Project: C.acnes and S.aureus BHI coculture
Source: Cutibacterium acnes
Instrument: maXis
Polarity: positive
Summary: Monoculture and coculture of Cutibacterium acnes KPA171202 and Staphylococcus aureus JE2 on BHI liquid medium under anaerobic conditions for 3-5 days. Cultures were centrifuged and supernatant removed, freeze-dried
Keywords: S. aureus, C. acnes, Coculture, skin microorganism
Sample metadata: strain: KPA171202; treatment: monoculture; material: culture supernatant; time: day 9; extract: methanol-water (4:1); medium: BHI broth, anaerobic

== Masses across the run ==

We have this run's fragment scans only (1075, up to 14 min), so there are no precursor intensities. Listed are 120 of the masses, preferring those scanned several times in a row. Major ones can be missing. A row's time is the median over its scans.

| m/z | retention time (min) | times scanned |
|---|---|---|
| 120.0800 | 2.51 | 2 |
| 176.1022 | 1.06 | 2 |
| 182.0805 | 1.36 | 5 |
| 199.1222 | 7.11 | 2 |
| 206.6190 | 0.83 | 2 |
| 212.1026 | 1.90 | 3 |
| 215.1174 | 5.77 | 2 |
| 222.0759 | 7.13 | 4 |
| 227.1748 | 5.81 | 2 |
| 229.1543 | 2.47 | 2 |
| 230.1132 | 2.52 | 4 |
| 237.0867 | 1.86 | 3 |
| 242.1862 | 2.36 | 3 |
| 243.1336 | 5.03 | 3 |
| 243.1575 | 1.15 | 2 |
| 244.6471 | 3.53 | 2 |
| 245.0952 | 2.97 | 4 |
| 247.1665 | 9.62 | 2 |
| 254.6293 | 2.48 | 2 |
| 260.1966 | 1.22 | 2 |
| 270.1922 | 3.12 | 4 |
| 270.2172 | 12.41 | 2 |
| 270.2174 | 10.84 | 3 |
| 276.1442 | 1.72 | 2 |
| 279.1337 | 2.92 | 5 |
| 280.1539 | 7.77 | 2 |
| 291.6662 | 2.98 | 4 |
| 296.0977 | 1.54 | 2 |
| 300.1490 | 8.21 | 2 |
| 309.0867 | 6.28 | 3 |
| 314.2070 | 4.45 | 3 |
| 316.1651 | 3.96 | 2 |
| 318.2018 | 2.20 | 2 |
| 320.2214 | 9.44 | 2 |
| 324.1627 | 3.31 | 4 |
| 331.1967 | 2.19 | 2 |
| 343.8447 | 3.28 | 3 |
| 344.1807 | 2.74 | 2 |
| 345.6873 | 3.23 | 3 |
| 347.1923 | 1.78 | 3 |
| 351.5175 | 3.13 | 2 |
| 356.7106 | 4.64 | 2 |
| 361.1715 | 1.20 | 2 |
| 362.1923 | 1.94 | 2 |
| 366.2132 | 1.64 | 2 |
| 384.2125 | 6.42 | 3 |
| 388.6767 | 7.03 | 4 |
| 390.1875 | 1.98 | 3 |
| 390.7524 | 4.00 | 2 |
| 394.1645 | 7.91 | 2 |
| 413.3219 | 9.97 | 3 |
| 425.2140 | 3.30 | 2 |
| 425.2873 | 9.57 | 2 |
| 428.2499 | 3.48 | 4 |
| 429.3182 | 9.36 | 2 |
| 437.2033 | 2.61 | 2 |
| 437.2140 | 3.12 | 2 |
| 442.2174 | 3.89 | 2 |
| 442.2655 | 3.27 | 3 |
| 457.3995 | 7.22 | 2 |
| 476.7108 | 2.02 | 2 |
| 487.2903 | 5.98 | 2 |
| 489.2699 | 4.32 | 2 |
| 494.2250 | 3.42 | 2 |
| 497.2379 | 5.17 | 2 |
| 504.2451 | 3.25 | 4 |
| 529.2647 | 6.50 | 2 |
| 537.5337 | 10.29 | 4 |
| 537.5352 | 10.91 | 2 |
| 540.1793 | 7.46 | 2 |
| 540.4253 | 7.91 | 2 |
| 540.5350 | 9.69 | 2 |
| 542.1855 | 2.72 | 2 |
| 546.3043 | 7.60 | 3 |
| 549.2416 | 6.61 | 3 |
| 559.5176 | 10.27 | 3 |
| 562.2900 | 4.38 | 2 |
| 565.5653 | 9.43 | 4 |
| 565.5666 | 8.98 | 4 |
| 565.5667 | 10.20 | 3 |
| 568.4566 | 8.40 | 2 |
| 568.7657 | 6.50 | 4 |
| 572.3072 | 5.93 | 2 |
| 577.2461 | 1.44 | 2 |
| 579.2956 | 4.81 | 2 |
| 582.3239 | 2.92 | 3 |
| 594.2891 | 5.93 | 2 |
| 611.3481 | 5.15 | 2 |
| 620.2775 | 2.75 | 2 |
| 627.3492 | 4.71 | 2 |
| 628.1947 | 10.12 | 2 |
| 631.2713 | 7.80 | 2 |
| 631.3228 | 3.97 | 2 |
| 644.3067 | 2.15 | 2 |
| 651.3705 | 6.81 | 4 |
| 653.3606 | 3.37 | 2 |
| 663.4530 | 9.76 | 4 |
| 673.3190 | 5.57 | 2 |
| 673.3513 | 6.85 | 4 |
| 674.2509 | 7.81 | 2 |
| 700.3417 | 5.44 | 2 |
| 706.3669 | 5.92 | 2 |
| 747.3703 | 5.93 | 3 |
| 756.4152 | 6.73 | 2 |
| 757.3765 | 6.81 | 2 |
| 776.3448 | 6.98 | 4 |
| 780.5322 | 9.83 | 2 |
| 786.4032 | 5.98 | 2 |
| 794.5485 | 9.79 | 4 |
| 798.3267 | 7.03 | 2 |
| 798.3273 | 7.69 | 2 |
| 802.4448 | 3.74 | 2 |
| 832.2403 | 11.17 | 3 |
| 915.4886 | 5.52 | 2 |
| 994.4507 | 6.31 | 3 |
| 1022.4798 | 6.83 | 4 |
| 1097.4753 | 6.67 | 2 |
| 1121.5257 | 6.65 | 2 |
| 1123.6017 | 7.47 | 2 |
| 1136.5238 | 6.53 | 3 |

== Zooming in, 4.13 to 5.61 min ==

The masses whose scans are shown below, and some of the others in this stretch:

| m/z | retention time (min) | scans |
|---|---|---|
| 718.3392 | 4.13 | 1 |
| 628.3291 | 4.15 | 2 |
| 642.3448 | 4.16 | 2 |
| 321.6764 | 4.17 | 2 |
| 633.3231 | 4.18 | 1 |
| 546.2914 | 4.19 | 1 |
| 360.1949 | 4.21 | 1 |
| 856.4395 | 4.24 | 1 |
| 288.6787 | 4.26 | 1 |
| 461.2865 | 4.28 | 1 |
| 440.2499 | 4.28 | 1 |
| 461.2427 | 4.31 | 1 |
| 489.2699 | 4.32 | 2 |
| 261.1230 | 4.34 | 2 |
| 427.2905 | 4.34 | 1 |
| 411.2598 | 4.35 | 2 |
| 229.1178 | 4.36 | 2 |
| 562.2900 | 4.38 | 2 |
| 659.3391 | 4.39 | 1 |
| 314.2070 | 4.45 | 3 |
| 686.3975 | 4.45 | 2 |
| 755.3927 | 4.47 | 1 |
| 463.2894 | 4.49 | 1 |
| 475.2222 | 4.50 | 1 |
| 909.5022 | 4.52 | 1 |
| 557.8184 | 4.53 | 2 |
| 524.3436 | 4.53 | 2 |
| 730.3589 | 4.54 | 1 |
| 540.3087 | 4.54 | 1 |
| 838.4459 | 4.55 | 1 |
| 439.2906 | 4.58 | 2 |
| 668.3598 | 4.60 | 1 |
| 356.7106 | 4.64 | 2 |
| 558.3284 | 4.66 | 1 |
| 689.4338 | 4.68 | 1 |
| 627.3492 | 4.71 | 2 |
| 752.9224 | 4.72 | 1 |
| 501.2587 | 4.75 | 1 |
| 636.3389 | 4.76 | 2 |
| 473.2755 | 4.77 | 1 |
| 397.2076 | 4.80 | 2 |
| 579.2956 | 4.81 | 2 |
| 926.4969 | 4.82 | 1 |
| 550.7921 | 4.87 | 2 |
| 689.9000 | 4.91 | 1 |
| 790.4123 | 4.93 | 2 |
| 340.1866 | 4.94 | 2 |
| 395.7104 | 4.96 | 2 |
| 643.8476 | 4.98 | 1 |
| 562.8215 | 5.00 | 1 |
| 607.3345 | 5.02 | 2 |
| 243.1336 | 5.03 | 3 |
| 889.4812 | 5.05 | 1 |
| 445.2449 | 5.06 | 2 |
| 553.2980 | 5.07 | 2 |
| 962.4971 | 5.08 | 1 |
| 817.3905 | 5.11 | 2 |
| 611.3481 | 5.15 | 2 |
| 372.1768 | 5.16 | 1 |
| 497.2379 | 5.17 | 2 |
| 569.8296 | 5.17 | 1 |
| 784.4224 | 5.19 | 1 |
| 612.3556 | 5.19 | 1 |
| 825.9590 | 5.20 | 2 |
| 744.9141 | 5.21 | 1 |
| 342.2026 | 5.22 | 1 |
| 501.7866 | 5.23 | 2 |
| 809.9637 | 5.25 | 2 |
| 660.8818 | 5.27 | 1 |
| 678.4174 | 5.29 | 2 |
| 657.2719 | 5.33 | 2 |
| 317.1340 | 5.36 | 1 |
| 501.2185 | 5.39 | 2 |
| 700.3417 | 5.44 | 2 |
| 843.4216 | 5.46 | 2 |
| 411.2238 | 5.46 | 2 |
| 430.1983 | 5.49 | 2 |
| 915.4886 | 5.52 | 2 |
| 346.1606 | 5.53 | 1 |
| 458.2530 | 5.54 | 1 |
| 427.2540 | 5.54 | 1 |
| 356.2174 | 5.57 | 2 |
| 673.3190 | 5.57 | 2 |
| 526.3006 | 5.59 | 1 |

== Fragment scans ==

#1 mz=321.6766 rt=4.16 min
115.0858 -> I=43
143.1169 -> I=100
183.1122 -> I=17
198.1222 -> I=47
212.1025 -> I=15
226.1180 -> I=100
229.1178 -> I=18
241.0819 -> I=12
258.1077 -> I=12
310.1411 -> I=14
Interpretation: Fragments with one fitting formula: 115.0858 C5H11N2O+.

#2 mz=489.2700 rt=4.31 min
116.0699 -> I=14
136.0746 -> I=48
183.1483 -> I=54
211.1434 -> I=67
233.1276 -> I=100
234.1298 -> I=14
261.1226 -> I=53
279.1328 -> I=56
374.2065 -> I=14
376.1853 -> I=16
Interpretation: [M+H]+ of C25H36N4O6; a weak lead is CC(C)CC(N)C(=O)N1CCCC1C(=O)NC(Cc1ccc(O)cc1)C(=O)N1CCCC1C(=O)O or something close to it. (p = 0.53). Class: Polypeptides.
Annotated peaks:
116.0699 C5H10NO2+
136.0746 C8H10NO+
183.1483 C10H19N2O+
211.1434 C11H19N2O2+
233.1276 C13H17N2O2+
261.1226 C14H17N2O3+
279.1328 C14H19N2O4+
374.2065 C20H28N3O4+ (loss of C5H9NO2)
376.1853 C19H26N3O5+ (loss of C6H11NO)
Candidates for C25H36N4O6 [M+H]+, with the chance of each:
CC(C)CC(N)C(=O)N1CCCC1C(=O)NC(Cc1ccc(O)cc1)C(=O)N1CCCC1C(=O)O 0.34
CCC(C)C(N)C(=O)N1CCCC1C(=O)NC(Cc1ccc(O)cc1)C(=O)N1CCCC1C(=O)O (in silico) 0.06
something else 0.60

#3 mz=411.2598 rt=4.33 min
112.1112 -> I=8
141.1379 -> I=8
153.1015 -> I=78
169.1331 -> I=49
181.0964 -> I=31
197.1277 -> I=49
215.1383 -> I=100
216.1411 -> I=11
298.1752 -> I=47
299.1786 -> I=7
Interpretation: Ion C20H35N4O5+, likely [M+H]+ of C20H34N4O5; structure open. (p = 0.87).
Annotated peaks:
112.1112 C7H14N+
141.1379 C8H17N2+
153.1015 C8H13N2O+
169.1331 C9H17N2O+
181.0964 C9H13N2O2+
197.1277 C10H17N2O2+
215.1383 C10H19N2O3+ (loss of C10H16N2O2)
298.1752 C14H24N3O4+ (loss of C6H11NO)

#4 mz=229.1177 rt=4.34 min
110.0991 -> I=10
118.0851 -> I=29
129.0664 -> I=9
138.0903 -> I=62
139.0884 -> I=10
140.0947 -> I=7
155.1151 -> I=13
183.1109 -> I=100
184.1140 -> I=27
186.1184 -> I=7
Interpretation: Ion C10H17N2O4+, likely [M+H]+ of C10H16N2O4; structure open. (p = 0.80). Class: Carboxylic acids and derivatives.
Annotated peaks:
118.0851 C5H12NO2+ (loss of C5H5NO2)
138.0903 C8H12NO+ (loss of C2H5NO3)
183.1109 C9H15N2O2+ (loss of CH2O2)

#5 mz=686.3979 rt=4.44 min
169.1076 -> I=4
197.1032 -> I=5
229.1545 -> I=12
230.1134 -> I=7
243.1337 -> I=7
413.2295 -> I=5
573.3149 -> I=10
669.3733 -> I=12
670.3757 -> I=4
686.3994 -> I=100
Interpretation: Fragments with one fitting formula: 169.1076 C7H13N4O+.

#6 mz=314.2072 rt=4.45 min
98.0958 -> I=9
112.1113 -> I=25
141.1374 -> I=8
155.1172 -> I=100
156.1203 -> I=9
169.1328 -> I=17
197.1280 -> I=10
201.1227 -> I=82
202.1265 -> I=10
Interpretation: Ion C15H28N3O4+, likely [M+H]+ of C15H27N3O4; structure open. (p = 0.72). Class: Carboxylic acids and derivatives.
Annotated peaks:
98.0958 C6H12N+
112.1113 C7H14N+
141.1374 C8H17N2+ (loss of C7H11NO4)
155.1172 C8H15N2O+ (loss of C7H13NO3)
169.1328 C9H17N2O+ (loss of C6H11NO3)
197.1280 C10H17N2O2+ (loss of C5H11NO2)
201.1227 C9H17N2O3+ (loss of C6H11NO)

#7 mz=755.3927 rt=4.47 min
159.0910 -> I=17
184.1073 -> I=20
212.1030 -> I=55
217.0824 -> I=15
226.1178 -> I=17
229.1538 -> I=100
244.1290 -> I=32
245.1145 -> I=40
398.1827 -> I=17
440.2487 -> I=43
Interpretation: Ion C33H55N8O12+, likely [M+H]+ of C33H54N8O12; structure open. This scan alone may not settle the call. (p = 0.85).
Annotated peaks:
159.0910 C10H11N2+
184.1073 C8H14N3O2+
212.1030 C11H16O4+•
217.0824 C9H9N6O+
226.1178 C10H16N3O3+
229.1538 C11H21N2O3+
244.1290 C11H14N7+
245.1145 C13H15N3O2+•
440.2487 C20H34N5O6+

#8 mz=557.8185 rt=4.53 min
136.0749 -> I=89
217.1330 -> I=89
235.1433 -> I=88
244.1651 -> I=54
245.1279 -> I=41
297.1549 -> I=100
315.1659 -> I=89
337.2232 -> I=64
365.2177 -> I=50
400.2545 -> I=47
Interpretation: Fragments with one fitting formula: 136.0749 C8H10NO+. Often a marker: 136.0749 (tyrosine immonium); isomers are possible.

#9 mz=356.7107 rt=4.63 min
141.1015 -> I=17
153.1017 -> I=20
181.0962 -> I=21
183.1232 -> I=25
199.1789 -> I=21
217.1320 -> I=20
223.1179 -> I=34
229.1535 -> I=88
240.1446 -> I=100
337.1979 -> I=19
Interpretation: Fragments with one fitting formula: 153.1017 C8H13N2O+, 141.1015 C7H13N2O+.

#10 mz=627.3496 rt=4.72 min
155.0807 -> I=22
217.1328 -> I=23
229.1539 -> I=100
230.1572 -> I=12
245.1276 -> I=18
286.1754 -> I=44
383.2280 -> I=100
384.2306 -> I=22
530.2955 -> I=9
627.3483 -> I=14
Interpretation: [M+H]+ of C32H46N6O7; probably Isoleucine, L-prolyl-phenylalanyl-prolylglycyl-prolyl-, CCC(C)C(NC(=O)C1CCCN1C(=O)CNC(=O)C1CCCN1C(=O)C(Cc1ccccc1)NC(=O)C1CCCN1)C(=O)O or a near isomer. (p = 0.71). Class: Polypeptides.
Annotated peaks:
155.0807 C7H11N2O2+
217.1328 C13H17N2O+
229.1539 C11H21N2O3+
245.1276 C14H17N2O2+
286.1754 C13H24N3O4+
530.2955 C27H40N5O6+ (loss of C5H7NO)
627.3483 C32H47N6O7+ precursor

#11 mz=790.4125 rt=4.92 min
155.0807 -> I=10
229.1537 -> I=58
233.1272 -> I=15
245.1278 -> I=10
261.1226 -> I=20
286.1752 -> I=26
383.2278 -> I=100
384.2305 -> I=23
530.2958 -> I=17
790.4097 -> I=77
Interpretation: [M+H]+ of C41H55N7O9; probably CCC(C)C(NC(=O)C1CCCN1C(=O)CNC(=O)C1CCCN1C(=O)C(Cc1ccccc1)NC(=O)C1CCCN1C(=O)C(N)Cc1ccc(O)cc1)C(=O)O or a near isomer. (p = 0.72).
Annotated peaks:
155.0807 C7H11N2O2+
229.1537 C11H21N2O3+
233.1272 C13H17N2O2+
245.1278 C14H17N2O2+
261.1226 C14H17N2O3+
383.2278 C18H31N4O5+
790.4097 C41H56N7O9+ precursor

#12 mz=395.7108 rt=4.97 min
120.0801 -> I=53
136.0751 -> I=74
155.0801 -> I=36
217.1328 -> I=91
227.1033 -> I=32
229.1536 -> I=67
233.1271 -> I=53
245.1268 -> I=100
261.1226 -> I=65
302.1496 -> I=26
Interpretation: Fragments with one fitting formula: 136.0751 C8H10NO+, 120.0801 C8H10N+. Often a marker: 136.0751 (tyrosine immonium), 120.0801 (phenylalanine immonium); isomers are possible.

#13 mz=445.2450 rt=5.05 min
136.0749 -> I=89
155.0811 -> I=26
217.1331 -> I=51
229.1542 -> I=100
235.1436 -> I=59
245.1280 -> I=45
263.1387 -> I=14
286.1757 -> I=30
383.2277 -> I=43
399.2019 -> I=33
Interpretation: Neutral losses: C2H6O to 399.2019. Fragments with one fitting formula: 155.0811 C7H11N2O2+, 136.0749 C8H10NO+. Often a marker: 136.0749 (tyrosine immonium); isomers are possible.

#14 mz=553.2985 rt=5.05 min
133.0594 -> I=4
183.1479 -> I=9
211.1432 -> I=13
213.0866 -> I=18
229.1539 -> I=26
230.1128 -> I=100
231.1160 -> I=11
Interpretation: Ion formula probably C25H41N6O8+. (p = 0.74).
Annotated peaks:
133.0594 C4H9N2O3+
183.1479 C10H19N2O+
211.1432 C11H19N2O2+
229.1539 C11H21N2O3+
230.1128 C9H16N3O4+

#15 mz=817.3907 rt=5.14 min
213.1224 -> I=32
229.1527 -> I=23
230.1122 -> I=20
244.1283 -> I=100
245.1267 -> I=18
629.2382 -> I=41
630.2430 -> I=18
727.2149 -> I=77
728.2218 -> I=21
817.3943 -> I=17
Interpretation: Unassigned.

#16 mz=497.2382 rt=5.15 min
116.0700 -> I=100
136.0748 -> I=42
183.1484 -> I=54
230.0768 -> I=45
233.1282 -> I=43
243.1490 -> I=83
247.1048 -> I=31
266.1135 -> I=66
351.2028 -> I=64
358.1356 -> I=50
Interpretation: Fragments with one fitting formula: 136.0748 C8H10NO+, 116.0700 C5H10NO2+. Often a marker: 136.0748 (tyrosine immonium); isomers are possible.

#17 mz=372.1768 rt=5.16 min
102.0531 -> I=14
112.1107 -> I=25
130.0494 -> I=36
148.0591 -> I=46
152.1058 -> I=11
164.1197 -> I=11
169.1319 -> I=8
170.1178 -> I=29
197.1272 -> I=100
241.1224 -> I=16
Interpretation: Ion C16H26N3O7+, likely [M+H]+ of C16H25N3O7; structure open. (p = 0.76).
Annotated peaks:
112.1107 C7H14N+
130.0494 C5H8NO3+
148.0591 C5H10NO4+
152.1058 C9H14NO+
169.1319 C9H17N2O+
197.1272 C10H17N2O2+ (loss of C6H9NO5)

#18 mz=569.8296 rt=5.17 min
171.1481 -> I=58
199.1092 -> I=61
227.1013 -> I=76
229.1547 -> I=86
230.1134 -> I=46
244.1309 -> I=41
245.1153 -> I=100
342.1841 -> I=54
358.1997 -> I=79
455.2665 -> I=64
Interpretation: Fragments with one fitting formula: 171.1481 C9H19N2O+.

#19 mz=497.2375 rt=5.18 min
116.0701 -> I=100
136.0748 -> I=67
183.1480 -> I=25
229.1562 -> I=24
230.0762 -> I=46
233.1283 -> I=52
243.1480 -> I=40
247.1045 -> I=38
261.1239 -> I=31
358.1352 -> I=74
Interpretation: Fragments with one fitting formula: 136.0748 C8H10NO+, 116.0701 C5H10NO2+. Often a marker: 136.0748 (tyrosine immonium); isomers are possible.

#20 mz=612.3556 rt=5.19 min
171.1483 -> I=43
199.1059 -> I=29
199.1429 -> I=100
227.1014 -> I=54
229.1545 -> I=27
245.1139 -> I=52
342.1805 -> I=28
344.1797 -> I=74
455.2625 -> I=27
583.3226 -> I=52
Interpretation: Fragments with one fitting formula: 171.1483 C9H19N2O+.

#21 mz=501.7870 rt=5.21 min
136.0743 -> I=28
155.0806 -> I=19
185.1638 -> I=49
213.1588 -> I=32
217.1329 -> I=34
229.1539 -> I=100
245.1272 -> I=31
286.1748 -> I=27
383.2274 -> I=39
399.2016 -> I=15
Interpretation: Fragments with one fitting formula: 155.0806 C7H11N2O2+.

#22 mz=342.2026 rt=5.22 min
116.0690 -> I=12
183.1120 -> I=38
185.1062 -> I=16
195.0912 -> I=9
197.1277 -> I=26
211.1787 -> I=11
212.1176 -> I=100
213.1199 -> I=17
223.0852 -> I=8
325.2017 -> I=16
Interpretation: Ion C16H28N3O5+, likely [M+H]+ of C16H27N3O5; structure open. (p = 0.81).
Annotated peaks:
116.0690 C5H10NO2+
183.1120 C9H15N2O2+ (loss of C7H13NO3)
185.1062 C12H13N2+
195.0912 C13H11N2+
197.1277 C10H17N2O2+ (loss of C6H11NO3)
211.1787 C12H23N2O+ (loss of C4H5NO4)
212.1176 C13H14N3+

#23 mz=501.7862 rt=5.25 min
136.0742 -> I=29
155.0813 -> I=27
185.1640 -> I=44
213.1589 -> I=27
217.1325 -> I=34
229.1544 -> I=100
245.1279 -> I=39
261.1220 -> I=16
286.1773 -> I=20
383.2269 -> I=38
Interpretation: No confident match or formula.

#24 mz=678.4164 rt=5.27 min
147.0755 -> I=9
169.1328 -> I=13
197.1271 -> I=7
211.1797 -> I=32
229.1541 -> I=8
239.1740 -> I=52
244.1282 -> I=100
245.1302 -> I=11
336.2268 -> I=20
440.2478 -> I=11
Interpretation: Ion formula probably C33H56N7O8+. (p = 0.56).
Annotated peaks:
147.0755 C5H11N2O3+
169.1328 C9H17N2O+
197.1271 C10H17N2O2+
211.1797 C12H23N2O+
229.1541 C11H21N2O3+
239.1740 C13H23N2O2+
336.2268 C18H30N3O3+
440.2478 C20H34N5O6+

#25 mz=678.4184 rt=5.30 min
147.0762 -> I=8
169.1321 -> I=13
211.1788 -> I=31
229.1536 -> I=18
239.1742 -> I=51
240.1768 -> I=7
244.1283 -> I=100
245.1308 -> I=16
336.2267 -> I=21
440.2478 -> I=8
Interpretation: Ion formula probably C33H56N7O8+. (p = 0.56).
Annotated peaks:
147.0762 C5H11N2O3+
169.1321 C9H17N2O+
211.1788 C12H23N2O+
229.1536 C11H21N2O3+
239.1742 C13H23N2O2+
336.2267 C18H30N3O3+
440.2478 C20H34N5O6+

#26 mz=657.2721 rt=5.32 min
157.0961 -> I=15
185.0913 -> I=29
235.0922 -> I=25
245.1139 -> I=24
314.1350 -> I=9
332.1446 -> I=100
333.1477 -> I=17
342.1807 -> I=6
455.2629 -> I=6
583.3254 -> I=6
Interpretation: Ion C27H41N6O13+, likely [M+H]+ of C27H40N6O13; structure open. (p = 0.77).
Annotated peaks:
157.0961 C7H13N2O2+
185.0913 C8H13N2O3+
245.1139 C11H13N6O+

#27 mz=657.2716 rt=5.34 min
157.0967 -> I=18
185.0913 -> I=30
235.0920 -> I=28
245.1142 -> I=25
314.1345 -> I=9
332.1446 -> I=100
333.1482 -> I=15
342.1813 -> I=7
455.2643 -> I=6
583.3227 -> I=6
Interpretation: Ion C27H41N6O13+, likely [M+H]+ of C27H40N6O13; structure open. (p = 0.77).
Annotated peaks:
157.0967 C7H13N2O2+
185.0913 C8H13N2O3+
245.1142 C11H13N6O+
455.2643 C25H35N4O4+

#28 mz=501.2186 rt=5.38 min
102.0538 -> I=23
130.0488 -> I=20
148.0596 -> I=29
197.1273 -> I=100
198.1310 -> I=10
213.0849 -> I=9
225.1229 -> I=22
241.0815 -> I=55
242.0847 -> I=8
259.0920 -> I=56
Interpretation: Ion C21H33N4O10+, likely [M+H]+ of C21H32N4O10; structure open. (p = 0.89). Class: Polypeptides.
Annotated peaks:
102.0538 C4H8NO2+
130.0488 C5H8NO3+
148.0596 C5H10NO4+
197.1273 C10H17N2O2+
213.0849 C9H13N2O4+
225.1229 C11H17N2O3+
241.0815 C10H13N2O5+
259.0920 C10H15N2O6+
Candidates for C21H32N4O10 [M+H]+, with the chance of each:
CC(C)CC(NC(=O)C1CCC(=O)N1)C(=O)NC(CCC(=O)O)C(=O)NC(CCC(=O)O)C(=O)O (in silico) 0.08
CCC(C)C(NC(=O)C1CCC(=O)N1)C(=O)NC(CCC(=O)O)C(=O)NC(CCC(=O)O)C(=O)O (in silico) 0.07
something else 0.85

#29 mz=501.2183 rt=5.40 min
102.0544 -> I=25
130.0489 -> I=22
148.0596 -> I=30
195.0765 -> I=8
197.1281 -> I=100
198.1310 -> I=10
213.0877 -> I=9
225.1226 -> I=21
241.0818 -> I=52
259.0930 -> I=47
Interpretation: Ion C21H33N4O10+, likely [M+H]+ of C21H32N4O10; structure open. (p = 0.89). Class: Polypeptides.
Annotated peaks:
102.0544 C4H8NO2+
130.0489 C5H8NO3+
148.0596 C5H10NO4+
197.1281 C10H17N2O2+
225.1226 C11H17N2O3+
259.0930 C13H13N3O3+•
Candidates for C21H32N4O10 [M+H]+, with the chance of each:
CC(C)CC(NC(=O)C1CCC(=O)N1)C(=O)NC(CCC(=O)O)C(=O)NC(CCC(=O)O)C(=O)O (in silico) 0.08
CCC(C)C(NC(=O)C1CCC(=O)N1)C(=O)NC(CCC(=O)O)C(=O)NC(CCC(=O)O)C(=O)O (in silico) 0.07
something else 0.85

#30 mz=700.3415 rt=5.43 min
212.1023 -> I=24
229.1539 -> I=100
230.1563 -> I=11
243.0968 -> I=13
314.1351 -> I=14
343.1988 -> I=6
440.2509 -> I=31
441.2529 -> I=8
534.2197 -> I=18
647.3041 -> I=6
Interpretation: Formula candidates: C34H51N3NaO11+, score 0.24.

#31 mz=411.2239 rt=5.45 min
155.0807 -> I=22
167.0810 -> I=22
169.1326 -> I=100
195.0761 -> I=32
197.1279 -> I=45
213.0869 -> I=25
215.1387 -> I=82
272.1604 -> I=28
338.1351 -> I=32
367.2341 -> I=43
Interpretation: Fragments with one fitting formula: 169.1326 C9H17N2O+, 167.0810 C8H11N2O2+, 155.0807 C7H11N2O2+.

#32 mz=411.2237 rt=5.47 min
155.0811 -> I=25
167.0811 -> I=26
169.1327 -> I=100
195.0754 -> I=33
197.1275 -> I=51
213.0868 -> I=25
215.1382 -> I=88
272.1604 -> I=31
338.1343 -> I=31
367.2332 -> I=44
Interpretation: Formula candidates: C19H31N4O6+, score 0.09. Neutral losses: CO2 to 367.2332. Fragments with one fitting formula: 169.1327 C9H17N2O+, 155.0811 C7H11N2O2+.

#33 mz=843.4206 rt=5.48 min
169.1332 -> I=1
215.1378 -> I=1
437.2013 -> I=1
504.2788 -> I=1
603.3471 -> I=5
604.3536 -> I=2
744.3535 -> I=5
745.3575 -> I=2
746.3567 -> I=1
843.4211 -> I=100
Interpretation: Ion C38H60N8NaO12+, likely [M+Na]+ of C38H60N8O12; structure open. Another ion of the same compound would help confirm this. (p = 0.86).
Annotated peaks:
169.1332 C9H17N2O+
215.1378 C10H19N2O3+
744.3535 C35H50N7O11+
843.4211 C38H60N8NaO12+ precursor

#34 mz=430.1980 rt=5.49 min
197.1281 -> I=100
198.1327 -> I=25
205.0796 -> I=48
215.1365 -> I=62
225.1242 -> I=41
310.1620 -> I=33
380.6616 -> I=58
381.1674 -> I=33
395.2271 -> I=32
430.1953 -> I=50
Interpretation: Unassigned.

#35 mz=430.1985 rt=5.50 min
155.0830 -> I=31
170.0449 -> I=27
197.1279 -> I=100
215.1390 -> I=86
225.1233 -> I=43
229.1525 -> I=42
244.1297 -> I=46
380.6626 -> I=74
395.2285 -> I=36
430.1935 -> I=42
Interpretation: No confident match or formula.

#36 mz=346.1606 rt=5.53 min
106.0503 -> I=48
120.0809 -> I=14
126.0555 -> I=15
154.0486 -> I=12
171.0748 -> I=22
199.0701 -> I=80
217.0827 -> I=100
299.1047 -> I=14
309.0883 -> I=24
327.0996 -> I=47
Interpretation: Ion formula probably C14H24N3O7+. (p = 0.82).
Annotated peaks:
120.0809 C8H10N+
154.0486 C7H8NO3+ (loss of C7H16N2O4)
171.0748 C7H11N2O3+ (loss of C7H13NO4)
199.0701 C8H11N2O4+ (loss of C6H13NO3)
217.0827 C11H11N3O2+•

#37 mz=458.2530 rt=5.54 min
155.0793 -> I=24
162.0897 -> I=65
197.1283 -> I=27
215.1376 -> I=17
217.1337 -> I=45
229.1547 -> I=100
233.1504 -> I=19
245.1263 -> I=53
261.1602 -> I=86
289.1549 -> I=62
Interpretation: Not annotated.

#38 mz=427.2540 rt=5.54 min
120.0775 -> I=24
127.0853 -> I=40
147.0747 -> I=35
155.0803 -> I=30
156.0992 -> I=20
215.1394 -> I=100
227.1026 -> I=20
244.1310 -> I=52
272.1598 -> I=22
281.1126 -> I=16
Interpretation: Ion formula probably C20H35N4O6+. The call may need more than this one scan. (p = 0.56).
Annotated peaks:
127.0853 C6H11N2O+
147.0747 C5H11N2O3+
155.0803 C7H11N2O2+
272.1598 C12H22N3O4+ (loss of C8H13NO2)
281.1126 C13H17N2O5+ (loss of C7H18N2O)

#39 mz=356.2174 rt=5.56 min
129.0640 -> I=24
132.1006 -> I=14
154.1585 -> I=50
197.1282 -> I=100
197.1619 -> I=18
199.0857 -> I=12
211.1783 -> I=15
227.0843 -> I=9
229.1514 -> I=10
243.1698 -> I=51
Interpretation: Ion formula probably C17H30N3O5+. (p = 0.66).
Annotated peaks:
132.1006 C6H14NO2+
154.1585 C10H20N+
197.1282 C10H17N2O2+ (loss of C7H13NO3)
243.1698 C12H23N2O3+ (loss of C5H7NO2)

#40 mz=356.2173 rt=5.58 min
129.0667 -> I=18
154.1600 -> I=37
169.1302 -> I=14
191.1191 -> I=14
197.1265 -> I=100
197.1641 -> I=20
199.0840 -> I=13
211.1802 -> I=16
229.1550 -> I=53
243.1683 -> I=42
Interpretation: Ion C17H30N3O5+, likely [M+H]+ of C17H29N3O5; structure open. This scan alone may not settle the call. (p = 0.79).
Annotated peaks:
197.1265 C10H17N2O2+ (loss of C7H13NO3)
197.1641 C11H21N2O+ (loss of C6H9NO4)
211.1802 C12H23N2O+ (loss of C5H7NO4)
243.1683 C12H23N2O3+ (loss of C5H7NO2)
Candidates for C17H29N3O5 [M+H]+, with the chance of each:
CCC(C)C(NC(=O)C(NC(=O)C1CCC(=O)N1)C(C)CC)C(=O)O (in silico) 0.10
something else 0.90

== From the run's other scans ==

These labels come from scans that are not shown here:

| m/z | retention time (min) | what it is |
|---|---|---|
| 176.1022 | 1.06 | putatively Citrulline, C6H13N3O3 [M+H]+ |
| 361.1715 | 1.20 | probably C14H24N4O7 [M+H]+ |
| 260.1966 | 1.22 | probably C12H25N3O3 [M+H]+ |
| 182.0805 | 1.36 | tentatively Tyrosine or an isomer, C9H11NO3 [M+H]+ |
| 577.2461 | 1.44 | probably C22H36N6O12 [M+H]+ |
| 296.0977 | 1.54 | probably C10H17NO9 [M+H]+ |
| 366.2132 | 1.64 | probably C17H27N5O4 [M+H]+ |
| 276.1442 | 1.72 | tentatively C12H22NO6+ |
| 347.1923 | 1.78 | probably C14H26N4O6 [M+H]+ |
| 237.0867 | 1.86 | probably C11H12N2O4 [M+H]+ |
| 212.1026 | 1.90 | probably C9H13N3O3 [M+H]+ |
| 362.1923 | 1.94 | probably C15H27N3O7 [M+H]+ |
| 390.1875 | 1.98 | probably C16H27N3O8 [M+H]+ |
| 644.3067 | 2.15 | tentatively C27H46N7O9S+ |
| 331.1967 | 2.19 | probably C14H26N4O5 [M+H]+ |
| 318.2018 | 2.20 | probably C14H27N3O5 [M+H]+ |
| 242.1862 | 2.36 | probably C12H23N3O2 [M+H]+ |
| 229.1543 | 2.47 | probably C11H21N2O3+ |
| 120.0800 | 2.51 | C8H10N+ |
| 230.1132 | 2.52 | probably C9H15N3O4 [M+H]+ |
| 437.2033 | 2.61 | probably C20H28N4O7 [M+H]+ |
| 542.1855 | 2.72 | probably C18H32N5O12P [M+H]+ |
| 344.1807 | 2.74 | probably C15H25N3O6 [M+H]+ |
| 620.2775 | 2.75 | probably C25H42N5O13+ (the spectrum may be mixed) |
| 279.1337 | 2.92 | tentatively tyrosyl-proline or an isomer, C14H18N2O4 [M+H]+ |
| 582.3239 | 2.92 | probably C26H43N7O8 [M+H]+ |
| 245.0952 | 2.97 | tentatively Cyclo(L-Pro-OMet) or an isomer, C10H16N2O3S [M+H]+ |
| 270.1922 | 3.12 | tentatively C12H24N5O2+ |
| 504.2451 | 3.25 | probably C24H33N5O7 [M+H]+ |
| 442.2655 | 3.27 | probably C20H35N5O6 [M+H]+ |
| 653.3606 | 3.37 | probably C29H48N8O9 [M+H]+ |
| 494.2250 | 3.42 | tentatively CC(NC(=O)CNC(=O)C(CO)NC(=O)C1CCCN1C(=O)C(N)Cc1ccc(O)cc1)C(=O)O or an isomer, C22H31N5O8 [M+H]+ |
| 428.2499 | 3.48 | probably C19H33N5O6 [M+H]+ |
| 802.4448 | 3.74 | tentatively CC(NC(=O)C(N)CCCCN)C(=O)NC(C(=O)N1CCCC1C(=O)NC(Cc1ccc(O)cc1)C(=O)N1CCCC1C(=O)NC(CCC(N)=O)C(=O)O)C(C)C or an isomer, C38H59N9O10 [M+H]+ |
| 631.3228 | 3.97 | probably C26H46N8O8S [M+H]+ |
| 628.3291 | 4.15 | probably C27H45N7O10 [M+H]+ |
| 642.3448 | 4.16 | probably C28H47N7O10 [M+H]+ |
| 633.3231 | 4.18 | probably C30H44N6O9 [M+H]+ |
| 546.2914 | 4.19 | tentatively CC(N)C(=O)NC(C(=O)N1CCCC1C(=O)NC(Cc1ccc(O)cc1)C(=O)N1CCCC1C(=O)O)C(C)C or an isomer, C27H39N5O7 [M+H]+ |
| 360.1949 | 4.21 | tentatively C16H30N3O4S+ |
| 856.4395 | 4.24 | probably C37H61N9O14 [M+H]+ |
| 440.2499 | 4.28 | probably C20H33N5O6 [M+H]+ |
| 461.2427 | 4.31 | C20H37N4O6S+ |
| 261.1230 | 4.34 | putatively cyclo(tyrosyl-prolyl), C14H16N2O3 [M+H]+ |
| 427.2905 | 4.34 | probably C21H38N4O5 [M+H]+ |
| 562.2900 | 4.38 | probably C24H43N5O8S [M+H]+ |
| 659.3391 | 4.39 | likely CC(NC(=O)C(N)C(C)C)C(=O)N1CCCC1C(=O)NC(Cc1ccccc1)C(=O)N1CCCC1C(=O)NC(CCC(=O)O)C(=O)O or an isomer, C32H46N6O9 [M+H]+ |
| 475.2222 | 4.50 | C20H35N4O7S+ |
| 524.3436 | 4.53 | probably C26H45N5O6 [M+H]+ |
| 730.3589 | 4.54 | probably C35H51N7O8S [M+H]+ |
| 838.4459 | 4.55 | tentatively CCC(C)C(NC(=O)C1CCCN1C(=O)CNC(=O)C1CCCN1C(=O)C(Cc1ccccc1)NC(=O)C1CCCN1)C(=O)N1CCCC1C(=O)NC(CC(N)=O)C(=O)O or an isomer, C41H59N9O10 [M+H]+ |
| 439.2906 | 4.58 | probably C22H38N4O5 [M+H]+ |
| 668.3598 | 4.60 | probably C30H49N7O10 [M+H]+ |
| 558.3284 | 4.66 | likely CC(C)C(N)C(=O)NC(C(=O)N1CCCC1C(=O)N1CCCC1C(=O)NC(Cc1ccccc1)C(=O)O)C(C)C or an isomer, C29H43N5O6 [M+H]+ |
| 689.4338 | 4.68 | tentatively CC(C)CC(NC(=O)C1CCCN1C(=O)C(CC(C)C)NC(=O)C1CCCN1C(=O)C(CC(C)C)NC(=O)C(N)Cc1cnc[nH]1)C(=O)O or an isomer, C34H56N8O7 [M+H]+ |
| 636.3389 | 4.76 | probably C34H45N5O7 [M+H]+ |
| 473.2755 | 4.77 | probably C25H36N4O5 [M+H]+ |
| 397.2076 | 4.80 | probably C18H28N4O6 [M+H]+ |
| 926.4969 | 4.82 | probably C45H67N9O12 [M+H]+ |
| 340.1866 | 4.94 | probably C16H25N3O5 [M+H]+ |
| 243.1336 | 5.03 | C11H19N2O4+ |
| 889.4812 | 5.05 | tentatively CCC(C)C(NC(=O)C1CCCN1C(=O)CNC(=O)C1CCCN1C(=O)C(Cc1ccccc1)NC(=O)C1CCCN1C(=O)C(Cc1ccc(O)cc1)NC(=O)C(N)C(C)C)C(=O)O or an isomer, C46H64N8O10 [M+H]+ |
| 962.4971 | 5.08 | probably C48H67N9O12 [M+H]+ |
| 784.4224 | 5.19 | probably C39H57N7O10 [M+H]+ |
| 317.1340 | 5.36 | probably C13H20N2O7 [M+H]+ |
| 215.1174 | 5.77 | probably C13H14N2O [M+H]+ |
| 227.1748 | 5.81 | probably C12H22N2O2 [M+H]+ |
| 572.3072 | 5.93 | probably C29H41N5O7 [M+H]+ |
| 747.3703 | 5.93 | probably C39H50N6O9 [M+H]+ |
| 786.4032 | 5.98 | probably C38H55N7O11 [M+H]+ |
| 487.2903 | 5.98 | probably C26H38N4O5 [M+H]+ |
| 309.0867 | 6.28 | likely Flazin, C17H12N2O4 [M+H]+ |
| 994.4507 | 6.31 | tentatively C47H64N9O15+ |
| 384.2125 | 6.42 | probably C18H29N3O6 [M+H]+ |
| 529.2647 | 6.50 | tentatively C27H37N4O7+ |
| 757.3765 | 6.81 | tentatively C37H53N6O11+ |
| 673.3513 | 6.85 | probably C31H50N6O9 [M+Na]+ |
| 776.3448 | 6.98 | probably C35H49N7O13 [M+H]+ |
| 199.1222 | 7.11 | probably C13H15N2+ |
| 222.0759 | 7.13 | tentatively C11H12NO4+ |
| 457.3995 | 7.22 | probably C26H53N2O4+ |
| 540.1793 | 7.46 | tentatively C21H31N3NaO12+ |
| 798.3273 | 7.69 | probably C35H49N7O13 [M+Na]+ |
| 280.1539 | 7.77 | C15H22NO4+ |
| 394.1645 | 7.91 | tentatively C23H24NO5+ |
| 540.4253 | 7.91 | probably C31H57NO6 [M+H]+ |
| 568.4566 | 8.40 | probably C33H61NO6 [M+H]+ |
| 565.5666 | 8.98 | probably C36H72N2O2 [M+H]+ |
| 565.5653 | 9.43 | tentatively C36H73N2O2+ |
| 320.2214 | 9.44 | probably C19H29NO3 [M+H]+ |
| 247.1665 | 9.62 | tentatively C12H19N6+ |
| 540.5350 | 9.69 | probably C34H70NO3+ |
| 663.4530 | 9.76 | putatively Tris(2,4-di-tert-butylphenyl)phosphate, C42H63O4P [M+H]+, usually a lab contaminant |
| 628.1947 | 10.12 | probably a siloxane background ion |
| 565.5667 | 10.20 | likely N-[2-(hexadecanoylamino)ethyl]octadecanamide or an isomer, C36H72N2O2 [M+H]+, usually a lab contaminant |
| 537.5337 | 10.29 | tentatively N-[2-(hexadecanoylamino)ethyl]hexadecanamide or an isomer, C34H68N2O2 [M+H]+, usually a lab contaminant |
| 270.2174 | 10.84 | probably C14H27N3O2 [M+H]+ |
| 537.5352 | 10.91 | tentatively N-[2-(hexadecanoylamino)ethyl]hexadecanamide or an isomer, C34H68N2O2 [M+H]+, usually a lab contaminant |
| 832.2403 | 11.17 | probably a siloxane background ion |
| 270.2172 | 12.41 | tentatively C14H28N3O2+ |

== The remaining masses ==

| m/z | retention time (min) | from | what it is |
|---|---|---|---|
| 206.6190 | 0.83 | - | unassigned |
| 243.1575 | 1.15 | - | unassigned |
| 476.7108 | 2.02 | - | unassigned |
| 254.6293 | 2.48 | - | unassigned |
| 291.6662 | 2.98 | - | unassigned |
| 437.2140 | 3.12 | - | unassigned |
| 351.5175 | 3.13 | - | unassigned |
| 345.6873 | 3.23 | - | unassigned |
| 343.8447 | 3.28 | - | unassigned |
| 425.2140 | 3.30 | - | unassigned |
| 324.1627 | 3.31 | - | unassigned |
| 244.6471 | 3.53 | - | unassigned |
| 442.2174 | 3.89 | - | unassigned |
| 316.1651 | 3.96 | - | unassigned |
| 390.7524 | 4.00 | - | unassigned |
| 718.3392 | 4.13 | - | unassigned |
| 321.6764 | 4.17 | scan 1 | unassigned |
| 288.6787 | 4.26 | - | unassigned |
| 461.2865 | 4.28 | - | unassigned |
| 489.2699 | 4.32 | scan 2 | tentatively CC(C)CC(N)C(=O)N1CCCC1C(=O)NC(Cc1ccc(O)cc1)C(=O)N1CCCC1C(=O)O or an isomer, C25H36N4O6 [M+H]+ |
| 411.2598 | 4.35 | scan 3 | probably C20H34N4O5 [M+H]+ |
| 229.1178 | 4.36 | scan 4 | probably C10H16N2O4 [M+H]+ |
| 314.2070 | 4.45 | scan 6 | probably C15H27N3O4 [M+H]+ |
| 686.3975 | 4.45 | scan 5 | unassigned |
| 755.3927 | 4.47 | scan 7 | probably C33H54N8O12 [M+H]+ |
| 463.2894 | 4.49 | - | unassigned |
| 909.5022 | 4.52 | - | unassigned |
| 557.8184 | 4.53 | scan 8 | unassigned |
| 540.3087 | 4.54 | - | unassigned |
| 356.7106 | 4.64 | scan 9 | unassigned |
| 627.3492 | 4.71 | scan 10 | likely Isoleucine, L-prolyl-phenylalanyl-prolylglycyl-prolyl- or an isomer, C32H46N6O7 [M+H]+ |
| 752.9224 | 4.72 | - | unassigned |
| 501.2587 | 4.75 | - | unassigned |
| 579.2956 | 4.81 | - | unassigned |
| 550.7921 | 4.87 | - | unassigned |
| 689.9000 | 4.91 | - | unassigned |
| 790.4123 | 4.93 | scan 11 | likely CCC(C)C(NC(=O)C1CCCN1C(=O)CNC(=O)C1CCCN1C(=O)C(Cc1ccccc1)NC(=O)C1CCCN1C(=O)C(N)Cc1ccc(O)cc1)C(=O)O or an isomer, C41H55N7O9 [M+H]+ |
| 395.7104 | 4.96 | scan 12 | unassigned |
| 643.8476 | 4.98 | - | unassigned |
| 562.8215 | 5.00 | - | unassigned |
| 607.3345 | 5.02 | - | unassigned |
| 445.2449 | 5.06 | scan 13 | unassigned |
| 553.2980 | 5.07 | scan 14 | tentatively C25H41N6O8+ |
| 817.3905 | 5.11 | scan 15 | unassigned |
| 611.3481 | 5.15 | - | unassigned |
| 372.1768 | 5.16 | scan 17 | probably C16H25N3O7 [M+H]+ |
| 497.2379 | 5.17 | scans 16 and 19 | unassigned |
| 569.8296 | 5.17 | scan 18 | unassigned |
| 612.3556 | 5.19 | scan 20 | unassigned |
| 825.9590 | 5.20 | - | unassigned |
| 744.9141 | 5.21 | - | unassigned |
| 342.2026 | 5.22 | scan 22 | probably C16H27N3O5 [M+H]+ |
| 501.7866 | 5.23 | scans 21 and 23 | unassigned |
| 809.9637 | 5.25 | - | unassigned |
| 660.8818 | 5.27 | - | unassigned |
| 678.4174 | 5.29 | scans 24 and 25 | tentatively C33H56N7O8+ |
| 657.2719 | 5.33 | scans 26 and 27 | probably C27H40N6O13 [M+H]+ |
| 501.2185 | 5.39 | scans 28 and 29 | probably C21H32N4O10 [M+H]+ |
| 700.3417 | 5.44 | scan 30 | unassigned |
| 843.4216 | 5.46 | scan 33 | probably C38H60N8O12 [M+Na]+ |
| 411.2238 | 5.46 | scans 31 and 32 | unassigned |
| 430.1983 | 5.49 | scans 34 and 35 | unassigned |
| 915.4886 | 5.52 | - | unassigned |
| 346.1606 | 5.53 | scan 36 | tentatively C14H24N3O7+ |
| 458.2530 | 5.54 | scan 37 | unassigned |
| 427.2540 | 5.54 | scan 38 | tentatively C20H35N4O6+ |
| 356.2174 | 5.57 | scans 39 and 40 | probably C17H29N3O5 [M+H]+ |
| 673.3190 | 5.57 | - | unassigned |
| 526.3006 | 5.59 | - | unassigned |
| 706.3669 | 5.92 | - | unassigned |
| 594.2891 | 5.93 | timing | probably [M+Na]+ of the molecule that gives 572.3072 (C29H41N5O7) |
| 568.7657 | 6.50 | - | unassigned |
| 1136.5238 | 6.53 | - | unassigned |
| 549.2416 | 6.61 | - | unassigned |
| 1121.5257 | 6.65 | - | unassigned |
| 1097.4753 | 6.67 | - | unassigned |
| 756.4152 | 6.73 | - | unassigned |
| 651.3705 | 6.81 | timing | probably [M+H]+ of the molecule that gives 673.3513 (C31H50N6O9) |
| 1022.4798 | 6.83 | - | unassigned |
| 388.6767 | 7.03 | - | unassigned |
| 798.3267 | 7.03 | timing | probably [M+Na]+ of the molecule that gives 776.3448 (C35H49N7O13) |
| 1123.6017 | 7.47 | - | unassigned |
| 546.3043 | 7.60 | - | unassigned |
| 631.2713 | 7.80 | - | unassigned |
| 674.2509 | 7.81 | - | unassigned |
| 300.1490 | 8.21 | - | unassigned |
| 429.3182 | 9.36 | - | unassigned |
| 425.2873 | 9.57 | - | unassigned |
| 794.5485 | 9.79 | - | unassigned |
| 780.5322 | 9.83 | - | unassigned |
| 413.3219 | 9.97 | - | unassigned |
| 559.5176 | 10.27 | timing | probably [M+Na]+ of the molecule that gives 537.5337 (tentatively N-[2-(hexadecanoylamino)ethyl]hexadecanamide or an isomer), usually a lab contaminant |

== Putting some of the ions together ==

- At 5.93 min, 2 masses probably come from one molecule, C29H41N5O7: 572.3072 [M+H]+ and 594.2891 [M+Na]+.
- At 6.85 min, 2 masses probably come from one molecule, C31H50N6O9: 673.3513 [M+Na]+ and 651.3705 [M+H]+.
- At 6.98 min, 2 masses probably come from one molecule, C35H49N7O13: 776.3448 [M+H]+ and 798.3267 [M+Na]+.
- At 10.29 min, 2 masses probably come from one molecule, tentatively N-[2-(hexadecanoylamino)ethyl]hexadecanamide or an isomer (C34H68N2O2), usually a lab contaminant: 537.5337 [M+H]+ and 559.5176 [M+Na]+.